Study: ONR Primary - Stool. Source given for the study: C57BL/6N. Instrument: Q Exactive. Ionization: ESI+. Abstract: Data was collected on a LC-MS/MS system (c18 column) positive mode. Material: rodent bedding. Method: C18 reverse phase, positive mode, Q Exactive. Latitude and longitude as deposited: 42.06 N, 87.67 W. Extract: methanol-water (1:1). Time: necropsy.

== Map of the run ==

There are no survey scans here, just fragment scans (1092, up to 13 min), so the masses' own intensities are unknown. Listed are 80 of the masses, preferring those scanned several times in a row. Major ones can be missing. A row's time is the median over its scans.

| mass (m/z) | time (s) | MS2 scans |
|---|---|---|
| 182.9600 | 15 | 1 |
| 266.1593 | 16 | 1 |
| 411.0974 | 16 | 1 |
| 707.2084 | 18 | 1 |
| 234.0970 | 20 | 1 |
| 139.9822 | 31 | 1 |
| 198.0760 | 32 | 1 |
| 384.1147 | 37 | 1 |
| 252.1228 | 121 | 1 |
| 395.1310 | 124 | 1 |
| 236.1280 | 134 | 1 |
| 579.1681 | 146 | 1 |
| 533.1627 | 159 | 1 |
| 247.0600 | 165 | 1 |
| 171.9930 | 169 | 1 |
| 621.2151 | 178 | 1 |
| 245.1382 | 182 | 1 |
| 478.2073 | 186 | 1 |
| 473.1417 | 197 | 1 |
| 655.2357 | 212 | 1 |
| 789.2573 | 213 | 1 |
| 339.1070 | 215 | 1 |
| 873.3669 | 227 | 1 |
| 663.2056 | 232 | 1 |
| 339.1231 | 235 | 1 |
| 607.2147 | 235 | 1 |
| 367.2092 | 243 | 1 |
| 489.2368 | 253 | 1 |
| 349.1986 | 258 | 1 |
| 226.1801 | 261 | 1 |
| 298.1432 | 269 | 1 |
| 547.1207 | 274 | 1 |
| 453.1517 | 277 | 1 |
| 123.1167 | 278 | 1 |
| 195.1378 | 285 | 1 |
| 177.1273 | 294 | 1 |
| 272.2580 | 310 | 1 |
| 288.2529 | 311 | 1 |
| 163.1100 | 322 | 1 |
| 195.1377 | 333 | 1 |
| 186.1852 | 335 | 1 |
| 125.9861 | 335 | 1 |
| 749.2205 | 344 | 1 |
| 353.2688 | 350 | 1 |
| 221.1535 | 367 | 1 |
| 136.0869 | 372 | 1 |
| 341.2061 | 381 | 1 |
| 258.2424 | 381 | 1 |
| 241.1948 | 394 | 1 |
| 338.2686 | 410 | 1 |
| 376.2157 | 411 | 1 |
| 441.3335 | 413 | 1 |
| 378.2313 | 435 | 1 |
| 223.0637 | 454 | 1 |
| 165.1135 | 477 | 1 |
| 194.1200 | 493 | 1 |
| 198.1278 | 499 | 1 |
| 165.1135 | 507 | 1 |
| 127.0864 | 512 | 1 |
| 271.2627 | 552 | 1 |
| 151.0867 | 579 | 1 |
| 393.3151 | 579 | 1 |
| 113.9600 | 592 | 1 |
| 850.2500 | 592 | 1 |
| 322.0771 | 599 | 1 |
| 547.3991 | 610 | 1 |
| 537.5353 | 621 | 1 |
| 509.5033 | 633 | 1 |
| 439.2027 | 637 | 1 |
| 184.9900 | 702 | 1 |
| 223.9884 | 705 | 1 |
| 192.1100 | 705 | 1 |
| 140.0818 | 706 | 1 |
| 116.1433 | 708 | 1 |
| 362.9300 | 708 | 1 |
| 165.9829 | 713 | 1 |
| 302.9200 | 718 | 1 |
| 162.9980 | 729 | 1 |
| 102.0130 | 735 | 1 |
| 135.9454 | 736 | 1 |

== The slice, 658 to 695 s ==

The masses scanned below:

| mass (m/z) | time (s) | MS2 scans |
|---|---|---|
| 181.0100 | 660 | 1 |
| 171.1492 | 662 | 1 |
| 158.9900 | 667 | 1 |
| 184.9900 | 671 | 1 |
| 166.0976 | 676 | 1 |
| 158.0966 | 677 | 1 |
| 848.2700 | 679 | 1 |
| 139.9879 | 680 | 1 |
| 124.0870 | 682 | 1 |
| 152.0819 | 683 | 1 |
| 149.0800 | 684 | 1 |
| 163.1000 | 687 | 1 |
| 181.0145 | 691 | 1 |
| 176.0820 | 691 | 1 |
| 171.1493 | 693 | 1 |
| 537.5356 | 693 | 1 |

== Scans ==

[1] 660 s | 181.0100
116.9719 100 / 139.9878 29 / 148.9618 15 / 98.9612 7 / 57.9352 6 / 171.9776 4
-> Likely inorganic or metal-containing ion.

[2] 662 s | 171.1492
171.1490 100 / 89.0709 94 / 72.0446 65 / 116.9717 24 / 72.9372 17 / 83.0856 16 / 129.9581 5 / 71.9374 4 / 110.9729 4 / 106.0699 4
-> Tentatively 3-Cyclohexyl-1,1-dimethylurea, CN(C)C(=O)NC1CCCCC1 (C9H18N2O, [M+H]+).
Ranked candidates for C9H18N2O [M+H]+:
3-Cyclohexyl-1,1-dimethylurea, CN(C)C(=O)NC1CCCCC1 (0.58)
not listed (0.42)
Fragment ions:
m/z 72.0446 C3H6NO+ loss of C6H13N
m/z 83.0856 C6H11+ loss of C3H8N2O
m/z 89.0709 C3H9N2O+ loss of C6H10
m/z 171.1490 precursor

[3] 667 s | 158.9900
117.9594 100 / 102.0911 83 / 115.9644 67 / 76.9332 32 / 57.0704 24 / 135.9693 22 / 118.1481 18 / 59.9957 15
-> Likely inorganic or metal-containing ion.

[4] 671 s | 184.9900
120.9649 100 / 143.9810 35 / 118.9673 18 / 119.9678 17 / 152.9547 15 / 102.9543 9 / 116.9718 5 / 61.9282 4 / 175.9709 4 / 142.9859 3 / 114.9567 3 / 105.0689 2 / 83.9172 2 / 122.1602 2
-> Likely inorganic or metal-containing ion.

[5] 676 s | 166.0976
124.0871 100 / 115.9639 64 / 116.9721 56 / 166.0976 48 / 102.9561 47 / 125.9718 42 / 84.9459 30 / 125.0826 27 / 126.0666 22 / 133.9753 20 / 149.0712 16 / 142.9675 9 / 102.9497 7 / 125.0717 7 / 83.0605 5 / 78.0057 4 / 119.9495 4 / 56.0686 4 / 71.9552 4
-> The ion is C8H12N3O+. This scan alone may not settle the call. Some main peaks are unassigned, so the spectrum may be mixed.

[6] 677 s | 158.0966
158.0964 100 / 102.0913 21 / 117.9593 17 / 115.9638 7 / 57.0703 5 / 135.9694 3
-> Likely inorganic or metal-containing ion. This scan alone may not settle the call.

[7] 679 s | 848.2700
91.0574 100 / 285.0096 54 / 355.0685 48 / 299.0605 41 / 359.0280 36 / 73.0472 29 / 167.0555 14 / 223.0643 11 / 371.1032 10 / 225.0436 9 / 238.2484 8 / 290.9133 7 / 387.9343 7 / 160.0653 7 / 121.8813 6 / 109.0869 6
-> Likely siloxane background ion.

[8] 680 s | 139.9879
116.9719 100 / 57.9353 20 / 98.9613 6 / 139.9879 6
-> Likely inorganic or metal-containing ion.

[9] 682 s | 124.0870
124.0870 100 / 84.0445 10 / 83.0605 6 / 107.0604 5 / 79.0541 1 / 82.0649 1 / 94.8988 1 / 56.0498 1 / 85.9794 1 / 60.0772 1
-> The ion is C6H10N3+. Class: Diazines.
Fragment ions:
m/z 56.0498 C3H6N+ loss of C3H4N2
m/z 82.0649 C5H8N+ loss of CH2N2
m/z 83.0605 C4H7N2+ loss of C2H3N
m/z 107.0604 C6H7N2+ loss of NH3
m/z 124.0870 precursor

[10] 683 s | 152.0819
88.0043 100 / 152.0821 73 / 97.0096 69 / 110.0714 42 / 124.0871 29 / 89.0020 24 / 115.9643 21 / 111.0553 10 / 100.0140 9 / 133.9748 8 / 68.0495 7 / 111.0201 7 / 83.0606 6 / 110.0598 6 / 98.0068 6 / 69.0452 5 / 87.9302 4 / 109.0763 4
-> Tentative composition C7H10N3O+.

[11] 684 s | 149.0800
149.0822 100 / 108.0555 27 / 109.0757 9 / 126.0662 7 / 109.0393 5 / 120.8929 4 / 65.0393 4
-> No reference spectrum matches. Formula: undetermined.

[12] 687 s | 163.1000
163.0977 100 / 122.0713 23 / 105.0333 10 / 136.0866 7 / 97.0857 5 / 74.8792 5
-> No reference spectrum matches. Formula: undetermined.

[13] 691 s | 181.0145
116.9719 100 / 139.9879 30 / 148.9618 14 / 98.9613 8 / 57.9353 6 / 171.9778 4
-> Likely inorganic or metal-containing ion.

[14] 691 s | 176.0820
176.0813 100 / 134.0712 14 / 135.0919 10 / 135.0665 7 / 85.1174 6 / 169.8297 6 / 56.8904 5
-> Tentative composition C9H10N3O+.

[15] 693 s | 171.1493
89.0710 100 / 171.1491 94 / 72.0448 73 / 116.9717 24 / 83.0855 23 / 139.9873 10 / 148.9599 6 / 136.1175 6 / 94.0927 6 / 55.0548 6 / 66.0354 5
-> Tentatively 3-Cyclohexyl-1,1-dimethylurea, CN(C)C(=O)NC1CCCCC1 (C9H18N2O, [M+H]+).
Ranked candidates for C9H18N2O [M+H]+:
3-Cyclohexyl-1,1-dimethylurea, CN(C)C(=O)NC1CCCCC1 (0.57)
not listed (0.43)
Fragment ions:
m/z 55.0548 C4H7+
m/z 72.0448 C3H6NO+ loss of C6H13N
m/z 83.0855 C6H11+ loss of C3H8N2O
m/z 89.0710 C3H9N2O+ loss of C6H10
m/z 171.1491 precursor

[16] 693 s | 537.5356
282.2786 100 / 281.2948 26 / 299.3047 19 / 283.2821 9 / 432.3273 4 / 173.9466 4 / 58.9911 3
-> [M+H]+ of C34H68N2O2; a weak lead is N-[2-(hexadecanoylamino)ethyl]hexadecanamide, CCCCCCCCCCCCCCCC(=O)NCCNC(=O)CCCCCCCCCCCCCCC or something close to it. Class: Fatty Acyls.
Fragment ions:
m/z 281.2948 C18H37N2+
m/z 282.2786 C18H36NO+
m/z 299.3047 C18H39N2O+

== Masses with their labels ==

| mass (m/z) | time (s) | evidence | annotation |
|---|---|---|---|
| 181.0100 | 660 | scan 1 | probably an inorganic or metal-containing ion |
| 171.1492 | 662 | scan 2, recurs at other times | tentatively 3-Cyclohexyl-1,1-dimethylurea, C9H18N2O [M+H]+ (perhaps background, or a peak's tail) |
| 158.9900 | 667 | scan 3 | probably an inorganic or metal-containing ion |
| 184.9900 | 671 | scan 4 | probably an inorganic or metal-containing ion |
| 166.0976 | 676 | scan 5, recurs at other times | probably C8H12N3O+ (the spectrum may be mixed) (perhaps background, or a peak's tail) |
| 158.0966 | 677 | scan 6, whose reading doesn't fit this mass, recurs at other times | unknown (perhaps background, or a peak's tail) |
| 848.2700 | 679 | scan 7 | probably a siloxane background ion |
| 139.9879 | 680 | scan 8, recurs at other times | probably an inorganic or metal-containing ion (perhaps background, or a peak's tail) |
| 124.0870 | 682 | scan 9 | C6H10N3+ |
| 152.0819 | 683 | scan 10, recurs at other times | tentatively C7H10N3O+ (perhaps background, or a peak's tail) |
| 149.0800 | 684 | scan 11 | unknown |
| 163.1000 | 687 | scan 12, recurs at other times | unknown (perhaps background, or a peak's tail) |
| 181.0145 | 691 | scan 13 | probably an inorganic or metal-containing ion |
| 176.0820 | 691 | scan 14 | tentatively C9H10N3O+ |
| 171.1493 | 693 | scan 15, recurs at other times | tentatively 3-Cyclohexyl-1,1-dimethylurea, C9H18N2O [M+H]+ (perhaps background, or a peak's tail) |
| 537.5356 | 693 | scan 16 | tentatively N-[2-(hexadecanoylamino)ethyl]hexadecanamide or an isomer, C34H68N2O2 [M+H]+, usually a lab contaminant |